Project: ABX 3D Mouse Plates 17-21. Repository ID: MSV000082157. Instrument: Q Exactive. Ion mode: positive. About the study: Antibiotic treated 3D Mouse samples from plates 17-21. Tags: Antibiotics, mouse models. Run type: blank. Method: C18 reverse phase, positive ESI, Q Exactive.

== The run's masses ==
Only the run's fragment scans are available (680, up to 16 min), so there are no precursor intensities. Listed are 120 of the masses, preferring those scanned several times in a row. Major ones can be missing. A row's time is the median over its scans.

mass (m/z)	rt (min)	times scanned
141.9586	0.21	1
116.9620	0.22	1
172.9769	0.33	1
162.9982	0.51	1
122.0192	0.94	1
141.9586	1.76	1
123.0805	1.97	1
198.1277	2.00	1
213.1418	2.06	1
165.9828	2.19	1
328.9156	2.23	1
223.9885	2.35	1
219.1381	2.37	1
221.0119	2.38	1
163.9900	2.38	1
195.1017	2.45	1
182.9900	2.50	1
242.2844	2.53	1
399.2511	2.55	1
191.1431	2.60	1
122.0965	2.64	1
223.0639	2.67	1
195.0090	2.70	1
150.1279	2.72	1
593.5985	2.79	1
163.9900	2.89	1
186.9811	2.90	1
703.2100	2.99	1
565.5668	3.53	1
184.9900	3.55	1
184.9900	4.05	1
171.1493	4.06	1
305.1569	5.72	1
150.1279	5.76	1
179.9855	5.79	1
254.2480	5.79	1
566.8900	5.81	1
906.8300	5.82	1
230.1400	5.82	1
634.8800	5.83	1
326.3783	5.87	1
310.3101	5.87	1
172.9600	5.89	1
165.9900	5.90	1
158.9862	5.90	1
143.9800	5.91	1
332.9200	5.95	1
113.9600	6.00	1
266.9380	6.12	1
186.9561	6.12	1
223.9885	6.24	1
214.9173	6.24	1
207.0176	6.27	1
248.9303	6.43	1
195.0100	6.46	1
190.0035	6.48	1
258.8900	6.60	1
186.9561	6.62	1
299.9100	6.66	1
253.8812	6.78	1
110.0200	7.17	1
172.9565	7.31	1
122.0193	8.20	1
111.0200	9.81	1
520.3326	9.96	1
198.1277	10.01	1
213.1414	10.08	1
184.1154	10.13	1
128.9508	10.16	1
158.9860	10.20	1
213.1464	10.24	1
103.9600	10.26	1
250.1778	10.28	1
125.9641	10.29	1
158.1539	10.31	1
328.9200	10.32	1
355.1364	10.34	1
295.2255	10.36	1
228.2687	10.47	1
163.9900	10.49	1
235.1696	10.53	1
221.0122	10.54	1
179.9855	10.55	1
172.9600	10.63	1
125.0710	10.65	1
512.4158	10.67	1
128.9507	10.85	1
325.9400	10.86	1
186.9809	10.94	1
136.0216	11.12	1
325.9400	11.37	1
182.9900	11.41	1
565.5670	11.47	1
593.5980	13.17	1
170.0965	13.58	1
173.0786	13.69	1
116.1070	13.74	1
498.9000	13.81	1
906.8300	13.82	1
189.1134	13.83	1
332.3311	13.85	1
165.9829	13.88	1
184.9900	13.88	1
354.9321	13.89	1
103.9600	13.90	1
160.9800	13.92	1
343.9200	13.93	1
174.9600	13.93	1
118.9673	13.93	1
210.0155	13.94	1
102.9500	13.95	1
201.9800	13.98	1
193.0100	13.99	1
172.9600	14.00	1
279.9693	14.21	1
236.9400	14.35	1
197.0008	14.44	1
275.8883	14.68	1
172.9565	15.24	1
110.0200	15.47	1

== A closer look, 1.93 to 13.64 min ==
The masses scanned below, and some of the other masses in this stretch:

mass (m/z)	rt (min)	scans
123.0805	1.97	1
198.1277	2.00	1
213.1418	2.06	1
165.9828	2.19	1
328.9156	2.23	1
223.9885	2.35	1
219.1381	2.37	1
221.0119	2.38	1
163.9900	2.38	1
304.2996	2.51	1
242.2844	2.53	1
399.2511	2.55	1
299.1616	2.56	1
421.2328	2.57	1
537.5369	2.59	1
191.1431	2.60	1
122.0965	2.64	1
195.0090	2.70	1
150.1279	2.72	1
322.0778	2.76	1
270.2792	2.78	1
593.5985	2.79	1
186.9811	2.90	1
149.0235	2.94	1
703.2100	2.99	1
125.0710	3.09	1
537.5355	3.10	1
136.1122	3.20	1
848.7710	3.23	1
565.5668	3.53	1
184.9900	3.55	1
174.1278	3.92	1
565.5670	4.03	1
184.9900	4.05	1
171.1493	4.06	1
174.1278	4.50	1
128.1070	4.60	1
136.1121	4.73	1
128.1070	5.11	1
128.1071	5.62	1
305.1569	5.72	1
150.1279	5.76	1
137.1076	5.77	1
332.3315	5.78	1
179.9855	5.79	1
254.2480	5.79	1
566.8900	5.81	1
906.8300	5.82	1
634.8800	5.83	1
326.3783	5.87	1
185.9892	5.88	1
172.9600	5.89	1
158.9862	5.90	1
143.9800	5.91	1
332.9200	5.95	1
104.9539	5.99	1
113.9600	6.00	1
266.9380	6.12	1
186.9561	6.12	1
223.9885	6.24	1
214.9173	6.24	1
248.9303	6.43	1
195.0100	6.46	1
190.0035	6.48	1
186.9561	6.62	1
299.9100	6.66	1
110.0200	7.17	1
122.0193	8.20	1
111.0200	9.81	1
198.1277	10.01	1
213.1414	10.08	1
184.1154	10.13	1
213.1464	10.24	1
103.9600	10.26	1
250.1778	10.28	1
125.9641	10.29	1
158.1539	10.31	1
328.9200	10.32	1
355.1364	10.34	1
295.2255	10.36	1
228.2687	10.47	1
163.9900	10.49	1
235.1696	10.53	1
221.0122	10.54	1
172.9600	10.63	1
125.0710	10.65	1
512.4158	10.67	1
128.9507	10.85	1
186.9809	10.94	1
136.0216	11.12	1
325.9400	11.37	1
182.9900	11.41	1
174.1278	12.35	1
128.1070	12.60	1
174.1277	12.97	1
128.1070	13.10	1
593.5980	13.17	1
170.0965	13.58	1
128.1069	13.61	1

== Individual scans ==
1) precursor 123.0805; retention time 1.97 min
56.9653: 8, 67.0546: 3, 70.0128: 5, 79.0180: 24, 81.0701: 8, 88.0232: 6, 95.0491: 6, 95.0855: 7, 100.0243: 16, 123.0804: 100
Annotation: C8H11O+; most likely C8H10O as [M+H]+. No structure assigned. (p = 0.96).
Annotated peaks:
67.0546 C5H7+ loss of C3H4O
79.0180 C5H3O+ loss of C3H8
81.0701 C6H9+ loss of C2H2O
95.0491 C6H7O+ loss of C2H4
95.0855 C7H11+ loss of CO
123.0804 C8H11O+ (precursor)

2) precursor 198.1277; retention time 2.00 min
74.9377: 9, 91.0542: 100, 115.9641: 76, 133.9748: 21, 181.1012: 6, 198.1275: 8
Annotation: The ion is C14H16N+. (p = 0.97). Class: Benzene and substituted derivatives.
Annotated peaks:
91.0542 C7H7+ loss of C7H9N
181.1012 C14H13+ loss of NH3
198.1275 C14H16N+ (precursor)

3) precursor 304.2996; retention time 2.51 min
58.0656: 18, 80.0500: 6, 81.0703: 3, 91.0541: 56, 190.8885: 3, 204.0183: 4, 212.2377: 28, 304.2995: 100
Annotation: [M]+ of C21H38N: Benzododecinium, CCCCCCCCCCCC[N+](C)(C)Cc1ccccc1, or an isomer much like it. (p = 0.95). Class: Benzene and substituted derivatives.
Annotated peaks:
58.0656 C3H8N+
80.0500 C5H6N+
81.0703 C6H9+
91.0541 C7H7+
212.2377 C14H30N+ loss of C7H8
304.2995 C21H38N+ (precursor)
Ranked candidates for C21H38N [M]+:
Benzododecinium, CCCCCCCCCCCC[N+](C)(C)Cc1ccccc1 0.48
none of these 0.52

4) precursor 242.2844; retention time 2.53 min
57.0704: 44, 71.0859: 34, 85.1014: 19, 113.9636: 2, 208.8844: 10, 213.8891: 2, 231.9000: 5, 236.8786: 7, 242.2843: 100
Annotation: The ion is C16H36N+. (p = 1.00). Class: Organonitrogen compounds.
Annotated peaks:
57.0704 C4H9+ loss of C12H27N
71.0859 C5H11+ loss of C11H25N
85.1014 C6H13+ loss of C10H23N
242.2843 C16H36N+ (precursor)

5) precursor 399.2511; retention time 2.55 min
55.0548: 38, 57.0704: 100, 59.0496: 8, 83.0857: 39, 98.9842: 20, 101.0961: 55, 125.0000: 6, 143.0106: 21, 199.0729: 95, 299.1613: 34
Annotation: Tentatively Tri(butoxyethyl)phosphate, CCCCOCCOP(=O)(OCCOCCCC)OCCOCCCC (C18H39O7P, [M+H]+). (p = 0.51). Class: Organic phosphoric acids and derivatives.
Annotated peaks:
55.0548 C4H7+
57.0704 C4H9+
59.0496 C3H7O+
83.0857 C6H11+
98.9842 H4O4P+
101.0961 C6H13O+
125.0000 C2H6O4P+
143.0106 C2H8O5P+
199.0729 C6H16O5P+
299.1613 C12H28O6P+ loss of C6H12O
Ranked candidates for C18H39O7P [M+H]+:
Tri(butoxyethyl)phosphate, CCCCOCCOP(=O)(OCCOCCCC)OCCOCCCC 0.51
none of these 0.49

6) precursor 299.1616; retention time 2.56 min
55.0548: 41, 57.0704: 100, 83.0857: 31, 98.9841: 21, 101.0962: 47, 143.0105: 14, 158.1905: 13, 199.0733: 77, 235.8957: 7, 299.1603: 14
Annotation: [M+H]+, C12H27O6P, CCCCOCCOP(=O)(O)OCCOCCCC, Bis(2-butoxyethyl) hydrogen phosphate [level 2] Stereochemistry is not determined.
Annotated peaks:
55.0548 C4H7+
57.0704 C4H9+ (piece *CCCC)
83.0857 C6H11+
98.9841 H4O4P+
101.0962 C6H13O+ (piece *CCOCCCC)
143.0105 C2H8O5P+ loss of C10H20O
199.0733 C6H16O5P+ (piece *OP(=O)(O)OCCOCCCC)
299.1603 C12H28O6P+ (precursor)

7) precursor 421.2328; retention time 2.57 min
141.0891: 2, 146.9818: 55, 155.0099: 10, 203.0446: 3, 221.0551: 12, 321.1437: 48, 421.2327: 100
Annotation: Elutes with scan 5, and together they fit one molecule, C18H39O7P, as [M+H]+ there and [M+Na]+ here. So this ion is probably C18H39NaO7P+.
Annotated peaks:
141.0891 C6H14NaO2+
146.9818 C2H5NaO4P+
203.0446 C6H13NaO4P+
221.0551 C6H15NaO5P+
321.1437 C12H27NaO6P+ loss of C6H12O
421.2327 C18H39NaO7P+ (precursor)

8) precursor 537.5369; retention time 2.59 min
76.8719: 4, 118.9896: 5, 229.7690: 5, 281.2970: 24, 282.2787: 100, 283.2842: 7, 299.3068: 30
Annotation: C34H69N2O2+; most likely C34H68N2O2 as [M+H]+. No structure assigned. (p = 0.99). Class: Fatty Acyls.
Annotated peaks:
282.2787 C18H36NO+
299.3068 C18H39N2O+
Ranked candidates for C34H68N2O2 [M+H]+:
N-[2-(hexadecanoylamino)ethyl]hexadecanamide, CCCCCCCCCCCCCCCC(=O)NCCNC(=O)CCCCCCCCCCCCCCC 0.51
none of these 0.49

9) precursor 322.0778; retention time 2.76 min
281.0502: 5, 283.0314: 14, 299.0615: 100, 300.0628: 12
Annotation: Likely siloxane background ion. (p = 0.95)

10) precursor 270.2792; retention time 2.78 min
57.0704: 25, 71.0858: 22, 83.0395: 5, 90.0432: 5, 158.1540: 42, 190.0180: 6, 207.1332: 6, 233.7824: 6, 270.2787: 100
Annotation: C17H36NO+; most likely C17H35NO as [M+H]+. No structure assigned. (p = 0.95).
Annotated peaks:
57.0704 C4H9+
71.0858 C5H11+ loss of C12H25NO
158.1540 C9H20NO+ loss of C8H16
270.2787 C17H36NO+ (precursor)
Ranked candidates for C17H35NO [M+H]+:
N,N-bis(2-ethylhexyl)formamide, CCCCC(CC)CN(C=O)CC(CC)CCCC 0.15
N,N-dioctylformamide, CCCCCCCCN(C=O)CCCCCCCC 0.06
N-octylnonanamide, CCCCCCCCNC(=O)CCCCCCCC 0.04
none of these 0.75

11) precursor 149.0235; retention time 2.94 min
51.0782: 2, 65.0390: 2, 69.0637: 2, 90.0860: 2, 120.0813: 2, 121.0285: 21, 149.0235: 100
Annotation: Precursor loses CO to 121.0285. Candidate ion formulas, none certain: C8H5O3+ 0.77. Top candidate: [M+H]+ of C8H4O3. Assuming C8H5O3+: peaks explained: 121.0285 C7H5O2+, 65.0390 C5H5+.

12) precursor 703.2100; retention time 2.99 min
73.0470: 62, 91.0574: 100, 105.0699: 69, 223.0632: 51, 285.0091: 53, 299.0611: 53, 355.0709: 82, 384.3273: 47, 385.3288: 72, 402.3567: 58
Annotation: Likely siloxane background ion. (p = 0.95)

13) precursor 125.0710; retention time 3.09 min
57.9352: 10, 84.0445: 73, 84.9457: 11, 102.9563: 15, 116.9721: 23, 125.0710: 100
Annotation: The ion is C6H9N2O+. (p = 0.99).
Annotated peaks:
84.0445 C4H6NO+ loss of C2H3N
125.0710 C6H9N2O+ (precursor)

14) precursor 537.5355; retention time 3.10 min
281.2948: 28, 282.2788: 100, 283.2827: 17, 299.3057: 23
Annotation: C34H69N2O2+; most likely C34H68N2O2 as [M+H]+. No structure assigned. (p = 1.00). Class: Fatty Acyls.
Annotated peaks:
281.2948 C18H37N2+
282.2788 C18H36NO+
299.3057 C18H39N2O+
Ranked candidates for C34H68N2O2 [M+H]+:
N-[2-(hexadecanoylamino)ethyl]hexadecanamide, CCCCCCCCCCCCCCCC(=O)NCCNC(=O)CCCCCCCCCCCCCCC 0.51
none of these 0.49

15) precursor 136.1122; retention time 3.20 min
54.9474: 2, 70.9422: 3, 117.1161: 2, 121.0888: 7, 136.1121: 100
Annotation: The ion is C9H14N+. (p = 1.00).
Annotated peaks:
121.0888 C8H11N+•
136.1121 C9H14N+ (precursor)

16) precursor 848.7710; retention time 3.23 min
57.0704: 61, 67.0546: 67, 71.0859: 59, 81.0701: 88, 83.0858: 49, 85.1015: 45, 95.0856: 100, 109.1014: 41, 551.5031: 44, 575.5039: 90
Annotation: triacylglycerol; TG 50:2; C53H98O6; [M+NH4]+.
Annotated peaks:
57.0704 C4H9+
67.0546 C5H7+
71.0859 C5H11+
81.0701 C6H9+
83.0858 C6H11+
85.1015 C6H13+
95.0856 C7H11+
109.1014 C8H13+
551.5031 C35H67O4+
575.5039 C37H67O4+

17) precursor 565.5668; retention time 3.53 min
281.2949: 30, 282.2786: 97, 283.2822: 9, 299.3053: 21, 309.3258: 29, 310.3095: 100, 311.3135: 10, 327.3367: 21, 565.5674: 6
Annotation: C36H73N2O2+; most likely C36H72N2O2 as [M+H]+. No structure assigned. (p = 0.99). Class: Fatty Acyls.
Annotated peaks:
281.2949 C18H37N2+
282.2786 C18H36NO+
299.3053 C18H39N2O+
309.3258 C20H41N2+
310.3095 C20H40NO+
327.3367 C20H43N2O+
565.5674 C36H73N2O2+ (precursor)
Ranked candidates for C36H72N2O2 [M+H]+:
N-[2-(hexadecanoylamino)ethyl]octadecanamide, CCCCCCCCCCCCCCCCCC(=O)NCCNC(=O)CCCCCCCCCCCCCCC 0.55
none of these 0.45

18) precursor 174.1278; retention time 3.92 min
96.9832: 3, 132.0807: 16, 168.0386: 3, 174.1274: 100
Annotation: C12H16N+; most likely C12H15N as [M+H]+. No structure assigned. (p = 0.93).
Annotated peaks:
132.0807 C9H10N+ loss of C3H6
174.1274 C12H16N+ (precursor)

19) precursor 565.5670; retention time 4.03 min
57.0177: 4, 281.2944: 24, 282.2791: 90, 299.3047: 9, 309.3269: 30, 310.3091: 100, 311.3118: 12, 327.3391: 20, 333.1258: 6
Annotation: C36H73N2O2+; most likely C36H72N2O2 as [M+H]+. No structure assigned. (p = 0.99). Class: Fatty Acyls.
Annotated peaks:
281.2944 C18H37N2+
282.2791 C18H36NO+
299.3047 C18H39N2O+
309.3269 C20H41N2+
310.3091 C20H40NO+
Ranked candidates for C36H72N2O2 [M+H]+:
N-[2-(hexadecanoylamino)ethyl]octadecanamide, CCCCCCCCCCCCCCCCCC(=O)NCCNC(=O)CCCCCCCCCCCCCCC 0.55
none of these 0.45

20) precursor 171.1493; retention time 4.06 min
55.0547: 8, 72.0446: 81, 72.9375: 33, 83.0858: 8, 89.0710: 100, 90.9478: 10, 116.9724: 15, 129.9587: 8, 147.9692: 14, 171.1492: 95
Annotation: C9H19N2O+; most likely C9H18N2O as [M+H]+. No structure assigned. (p = 0.98).
Annotated peaks:
55.0547 C4H7+ loss of C5H12N2O
72.0446 C3H6NO+ loss of C6H13N
83.0858 C6H11+ loss of C3H8N2O
89.0710 C3H9N2O+ loss of C6H10
171.1492 C9H19N2O+ (precursor)
Ranked candidates for C9H18N2O [M+H]+:
3-Cyclohexyl-1,1-dimethylurea, CN(C)C(=O)NC1CCCCC1 0.29
none of these 0.71

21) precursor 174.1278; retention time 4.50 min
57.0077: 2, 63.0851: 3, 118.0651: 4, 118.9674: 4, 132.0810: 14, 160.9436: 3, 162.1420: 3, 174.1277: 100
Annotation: C12H16N+; most likely C12H15N as [M+H]+. No structure assigned. (p = 0.92).
Annotated peaks:
118.0651 C8H8N+ loss of C4H8
132.0810 C9H10N+ loss of C3H6
174.1277 C12H16N+ (precursor)
Ranked candidates for C12H15N [M+H]+:
1-Butyl-1H-indole, CCCCn1ccc2ccccc21 0.20
none of these 0.80

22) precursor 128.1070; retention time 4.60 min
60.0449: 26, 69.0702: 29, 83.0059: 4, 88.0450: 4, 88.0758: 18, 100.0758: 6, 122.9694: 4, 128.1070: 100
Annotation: The ion is C7H14NO+. (p = 1.00).
Annotated peaks:
60.0449 C2H6NO+ loss of C5H8
69.0702 C5H9+ loss of C2H5NO
88.0758 C4H10NO+ loss of C3H4
100.0758 C5H10NO+ loss of C2H4
128.1070 C7H14NO+ (precursor)
Ranked candidates for C7H13NO [M+H]+:
N-cyclopentylacetamide, CC(=O)NC1CCCC1 0.08
2,4,4-trimethyl-5,6-dihydro-1,3-oxazine, CC1=NC(C)(C)CCO1 0.04
none of these 0.88

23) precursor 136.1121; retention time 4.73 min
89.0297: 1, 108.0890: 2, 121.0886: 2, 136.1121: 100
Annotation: The ion is C9H14N+.

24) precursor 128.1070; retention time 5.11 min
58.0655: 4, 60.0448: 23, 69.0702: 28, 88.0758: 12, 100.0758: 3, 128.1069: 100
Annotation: The ion is C7H14NO+. (p = 1.00).
Annotated peaks:
58.0655 C3H8N+ loss of C4H6O
60.0448 C2H6NO+ loss of C5H8
69.0702 C5H9+ loss of C2H5NO
88.0758 C4H10NO+ loss of C3H4
100.0758 C5H10NO+ loss of C2H4
128.1069 C7H14NO+ (precursor)
Ranked candidates for C7H13NO [M+H]+:
N-cyclopentylacetamide, CC(=O)NC1CCCC1 0.09
2,4,4-trimethyl-5,6-dihydro-1,3-oxazine, CC1=NC(C)(C)CCO1 0.04
none of these 0.87

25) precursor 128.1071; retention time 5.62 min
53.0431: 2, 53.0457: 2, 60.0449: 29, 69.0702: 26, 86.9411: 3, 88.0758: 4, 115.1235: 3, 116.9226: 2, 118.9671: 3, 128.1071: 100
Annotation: The ion is C7H14NO+. (p = 1.00).
Annotated peaks:
60.0449 C2H6NO+ loss of C5H8
69.0702 C5H9+ loss of C2H5NO
88.0758 C4H10NO+ loss of C3H4
128.1071 C7H14NO+ (precursor)
Ranked candidates for C7H13NO [M+H]+:
N-cyclopentylacetamide, CC(=O)NC1CCCC1 0.08
2,4,4-trimethyl-5,6-dihydro-1,3-oxazine, CC1=NC(C)(C)CCO1 0.04
none of these 0.88

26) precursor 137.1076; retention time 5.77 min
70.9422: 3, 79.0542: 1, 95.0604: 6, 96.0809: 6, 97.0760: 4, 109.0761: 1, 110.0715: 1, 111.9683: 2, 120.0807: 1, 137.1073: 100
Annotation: The ion is C8H13N2+. (p = 1.00).
Annotated peaks:
79.0542 C6H7+ loss of C2H6N2
95.0604 C5H7N2+ loss of C3H6
96.0809 C6H10N+ loss of C2H3N
97.0760 C5H9N2+ loss of C3H4
109.0761 C6H9N2+ loss of C2H4
120.0807 C8H10N+ loss of NH3
137.1073 C8H13N2+ (precursor)

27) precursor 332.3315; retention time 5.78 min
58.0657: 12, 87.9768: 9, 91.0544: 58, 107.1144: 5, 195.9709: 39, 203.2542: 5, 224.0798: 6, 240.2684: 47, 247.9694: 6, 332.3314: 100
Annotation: [M]+ of C23H42N: Benzyl-dimethyl-tetradecylammonium, CCCCCCCCCCCCCC[N+](C)(C)Cc1ccccc1, or an isomer much like it. (p = 0.96). Class: Benzene and substituted derivatives.
Annotated peaks:
58.0657 C3H8N+
91.0544 C7H7+
240.2684 C16H34N+ loss of C7H8
332.3314 C23H42N+ (precursor)
Ranked candidates for C23H42N [M]+:
Benzyl-dimethyl-tetradecylammonium, CCCCCCCCCCCCCC[N+](C)(C)Cc1ccccc1 0.48
none of these 0.52

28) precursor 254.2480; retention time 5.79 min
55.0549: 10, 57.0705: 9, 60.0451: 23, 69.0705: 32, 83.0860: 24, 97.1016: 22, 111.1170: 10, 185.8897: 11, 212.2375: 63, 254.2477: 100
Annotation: The ion is C16H32NO+. (p = 1.00).
Annotated peaks:
55.0549 C4H7+ loss of C12H25NO
57.0705 C4H9+ loss of C12H23NO
60.0451 C2H6NO+ loss of C14H26
69.0705 C5H9+ loss of C11H23NO
83.0860 C6H11+ loss of C10H21NO
97.1016 C7H13+ loss of C9H19NO
111.1170 C8H15+ loss of C8H17NO
212.2375 C14H30N+ loss of C2H2O
254.2477 C16H32NO+ (precursor)

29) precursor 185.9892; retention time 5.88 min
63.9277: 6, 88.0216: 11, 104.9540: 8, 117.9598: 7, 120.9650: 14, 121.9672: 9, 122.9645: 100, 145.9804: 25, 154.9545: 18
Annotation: Likely inorganic or metal-containing ion. (p = 0.80)

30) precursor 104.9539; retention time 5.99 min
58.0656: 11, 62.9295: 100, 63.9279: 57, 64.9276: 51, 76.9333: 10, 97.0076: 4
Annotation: Likely inorganic or metal-containing ion. (p = 0.80)

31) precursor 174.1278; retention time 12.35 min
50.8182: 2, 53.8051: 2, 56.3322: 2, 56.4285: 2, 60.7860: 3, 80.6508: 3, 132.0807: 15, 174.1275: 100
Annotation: C12H16N+; most likely C12H15N as [M+H]+. No structure assigned. A better scan would help confirm this. (p = 0.89).
Annotated peaks:
132.0807 C9H10N+ loss of C3H6
174.1275 C12H16N+ (precursor)

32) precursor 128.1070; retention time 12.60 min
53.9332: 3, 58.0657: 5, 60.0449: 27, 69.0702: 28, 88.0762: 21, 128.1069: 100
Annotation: C7H14NO+; most likely C7H13NO as [M+H]+. No structure assigned. (p = 0.91).
Annotated peaks:
58.0657 C3H8N+ loss of C4H6O
60.0449 C2H6NO+ loss of C5H8
69.0702 C5H9+ loss of C2H5NO
88.0762 C4H10NO+ loss of C3H4
128.1069 C7H14NO+ (precursor)

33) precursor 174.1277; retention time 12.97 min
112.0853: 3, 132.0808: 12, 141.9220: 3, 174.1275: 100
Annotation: C12H16N+; most likely C12H15N as [M+H]+. No structure assigned. (p = 0.91).
Annotated peaks:
132.0808 C9H10N+ loss of C3H6
174.1275 C12H16N+ (precursor)

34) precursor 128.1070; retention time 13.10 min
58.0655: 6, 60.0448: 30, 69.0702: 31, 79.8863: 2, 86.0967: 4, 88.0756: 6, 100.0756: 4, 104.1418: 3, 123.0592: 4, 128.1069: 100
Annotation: The ion is C7H14NO+. (p = 1.00).
Annotated peaks:
58.0655 C3H8N+ loss of C4H6O
60.0448 C2H6NO+ loss of C5H8
69.0702 C5H9+ loss of C2H5NO
86.0967 C5H12N+ loss of C2H2O
88.0756 C4H10NO+ loss of C3H4
100.0756 C5H10NO+ loss of C2H4
128.1069 C7H14NO+ (precursor)
Ranked candidates for C7H13NO [M+H]+:
N-cyclopentylacetamide, CC(=O)NC1CCCC1 0.09
2,4,4-trimethyl-5,6-dihydro-1,3-oxazine, CC1=NC(C)(C)CCO1 0.04
none of these 0.87

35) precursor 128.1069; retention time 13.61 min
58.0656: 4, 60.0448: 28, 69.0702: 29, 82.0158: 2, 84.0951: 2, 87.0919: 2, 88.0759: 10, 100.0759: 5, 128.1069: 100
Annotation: The ion is C7H14NO+. (p = 1.00).
Annotated peaks:
58.0656 C3H8N+ loss of C4H6O
60.0448 C2H6NO+ loss of C5H8
69.0702 C5H9+ loss of C2H5NO
88.0759 C4H10NO+ loss of C3H4
100.0759 C5H10NO+ loss of C2H4
128.1069 C7H14NO+ (precursor)
Ranked candidates for C7H13NO [M+H]+:
N-cyclopentylacetamide, CC(=O)NC1CCCC1 0.09
2,4,4-trimethyl-5,6-dihydro-1,3-oxazine, CC1=NC(C)(C)CCO1 0.04
none of these 0.87

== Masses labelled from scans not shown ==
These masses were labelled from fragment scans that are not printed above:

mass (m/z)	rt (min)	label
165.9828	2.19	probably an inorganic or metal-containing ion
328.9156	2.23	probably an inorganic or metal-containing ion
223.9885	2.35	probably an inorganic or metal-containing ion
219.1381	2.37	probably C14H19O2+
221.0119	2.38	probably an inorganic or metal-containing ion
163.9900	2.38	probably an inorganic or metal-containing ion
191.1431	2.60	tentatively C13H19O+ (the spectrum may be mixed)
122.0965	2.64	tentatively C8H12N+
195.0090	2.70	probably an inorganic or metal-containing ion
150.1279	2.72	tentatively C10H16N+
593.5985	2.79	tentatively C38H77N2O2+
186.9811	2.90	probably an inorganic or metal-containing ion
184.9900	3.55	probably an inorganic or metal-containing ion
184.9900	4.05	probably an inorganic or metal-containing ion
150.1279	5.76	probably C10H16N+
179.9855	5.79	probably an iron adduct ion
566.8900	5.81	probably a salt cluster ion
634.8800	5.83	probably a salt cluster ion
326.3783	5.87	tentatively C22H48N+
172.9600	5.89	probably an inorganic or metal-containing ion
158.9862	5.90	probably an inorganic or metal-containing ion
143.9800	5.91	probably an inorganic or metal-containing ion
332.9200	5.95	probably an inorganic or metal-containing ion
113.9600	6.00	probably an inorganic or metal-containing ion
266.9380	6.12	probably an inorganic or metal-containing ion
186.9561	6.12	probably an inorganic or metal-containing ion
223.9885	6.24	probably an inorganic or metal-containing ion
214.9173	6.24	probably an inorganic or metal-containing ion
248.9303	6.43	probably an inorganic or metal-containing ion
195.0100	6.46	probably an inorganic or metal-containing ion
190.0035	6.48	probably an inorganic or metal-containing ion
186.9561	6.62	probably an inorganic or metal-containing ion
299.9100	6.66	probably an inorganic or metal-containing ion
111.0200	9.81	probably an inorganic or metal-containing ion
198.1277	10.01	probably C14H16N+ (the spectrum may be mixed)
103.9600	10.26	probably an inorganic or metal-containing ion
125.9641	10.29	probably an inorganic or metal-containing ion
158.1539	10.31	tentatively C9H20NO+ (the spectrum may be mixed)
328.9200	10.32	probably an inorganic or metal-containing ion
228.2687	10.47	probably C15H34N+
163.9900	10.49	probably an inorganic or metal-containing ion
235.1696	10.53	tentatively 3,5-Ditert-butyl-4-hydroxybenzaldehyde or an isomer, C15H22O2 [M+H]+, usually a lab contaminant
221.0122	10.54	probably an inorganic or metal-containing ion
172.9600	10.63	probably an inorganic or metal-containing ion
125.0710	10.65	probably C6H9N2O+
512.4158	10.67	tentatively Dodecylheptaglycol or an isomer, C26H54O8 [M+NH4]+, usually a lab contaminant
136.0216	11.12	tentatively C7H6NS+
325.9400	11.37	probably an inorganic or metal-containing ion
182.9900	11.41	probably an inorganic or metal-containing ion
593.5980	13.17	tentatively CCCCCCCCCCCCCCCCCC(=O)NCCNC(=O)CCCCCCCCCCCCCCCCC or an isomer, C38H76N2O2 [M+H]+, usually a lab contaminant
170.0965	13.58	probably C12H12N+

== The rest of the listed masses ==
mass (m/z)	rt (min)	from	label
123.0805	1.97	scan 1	probably C8H10O [M+H]+
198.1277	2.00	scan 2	C14H16N+
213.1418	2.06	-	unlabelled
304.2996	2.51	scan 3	Benzododecinium or an isomer, C21H38N [M]+, usually a lab contaminant
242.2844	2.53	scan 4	C16H36N+
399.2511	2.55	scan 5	tentatively Tri(butoxyethyl)phosphate, C18H39O7P [M+H]+, usually a lab contaminant
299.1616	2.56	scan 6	putatively Bis(2-butoxyethyl) hydrogen phosphate, C12H27O6P [M+H]+, usually a lab contaminant
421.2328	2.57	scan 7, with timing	probably [M+Na]+ of the molecule that gives 399.2511 (tentatively Tri(butoxyethyl)phosphate), usually a lab contaminant
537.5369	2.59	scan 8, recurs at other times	probably C34H68N2O2 [M+H]+ (perhaps background, or a peak's tail)
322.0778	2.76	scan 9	probably a siloxane background ion
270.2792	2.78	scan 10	probably C17H35NO [M+H]+
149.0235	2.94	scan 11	unlabelled
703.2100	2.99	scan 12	probably a siloxane background ion
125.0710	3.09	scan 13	C6H9N2O+
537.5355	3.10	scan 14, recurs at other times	probably C34H68N2O2 [M+H]+ (perhaps background, or a peak's tail)
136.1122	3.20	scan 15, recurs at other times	C9H14N+ (perhaps background, or a peak's tail)
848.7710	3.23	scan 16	TG 50:2, C53H98O6 [M+NH4]+
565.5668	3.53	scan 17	probably C36H72N2O2 [M+H]+
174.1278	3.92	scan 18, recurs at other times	probably C12H15N [M+H]+ (perhaps background, or a peak's tail)
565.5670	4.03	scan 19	probably C36H72N2O2 [M+H]+
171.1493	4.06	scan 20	probably C9H18N2O [M+H]+
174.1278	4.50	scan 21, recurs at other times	probably C12H15N [M+H]+ (perhaps background, or a peak's tail)
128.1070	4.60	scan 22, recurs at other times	C7H14NO+ (perhaps background, or a peak's tail)
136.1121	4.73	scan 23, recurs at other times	probably C9H14N+ (perhaps background, or a peak's tail)
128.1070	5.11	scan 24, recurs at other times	C7H14NO+ (perhaps background, or a peak's tail)
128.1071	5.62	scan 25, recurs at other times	C7H14NO+ (perhaps background, or a peak's tail)
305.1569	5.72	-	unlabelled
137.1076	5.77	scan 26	C8H13N2+
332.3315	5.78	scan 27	Benzyl-dimethyl-tetradecylammonium or an isomer, C23H42N [M]+, usually a lab contaminant
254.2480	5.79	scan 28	C16H32NO+
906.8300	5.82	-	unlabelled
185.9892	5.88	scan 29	probably an inorganic or metal-containing ion
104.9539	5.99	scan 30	probably an inorganic or metal-containing ion
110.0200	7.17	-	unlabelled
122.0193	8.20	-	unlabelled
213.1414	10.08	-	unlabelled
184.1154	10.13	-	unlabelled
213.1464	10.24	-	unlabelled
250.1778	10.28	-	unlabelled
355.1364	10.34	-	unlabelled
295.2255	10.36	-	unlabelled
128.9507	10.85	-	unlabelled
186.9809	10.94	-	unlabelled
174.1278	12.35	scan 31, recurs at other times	probably C12H15N [M+H]+ (perhaps background, or a peak's tail)
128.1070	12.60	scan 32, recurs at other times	probably C7H13NO [M+H]+ (perhaps background, or a peak's tail)
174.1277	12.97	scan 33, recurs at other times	probably C12H15N [M+H]+ (perhaps background, or a peak's tail)
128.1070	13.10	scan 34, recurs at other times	C7H14NO+ (perhaps background, or a peak's tail)
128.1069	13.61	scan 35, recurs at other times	C7H14NO+ (perhaps background, or a peak's tail)

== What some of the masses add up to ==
- At 2.55 min, 2 masses probably come from one molecule, tentatively Tri(butoxyethyl)phosphate (C18H39O7P), usually a lab contaminant: 399.2511 [M+H]+ and 421.2328 [M+Na]+.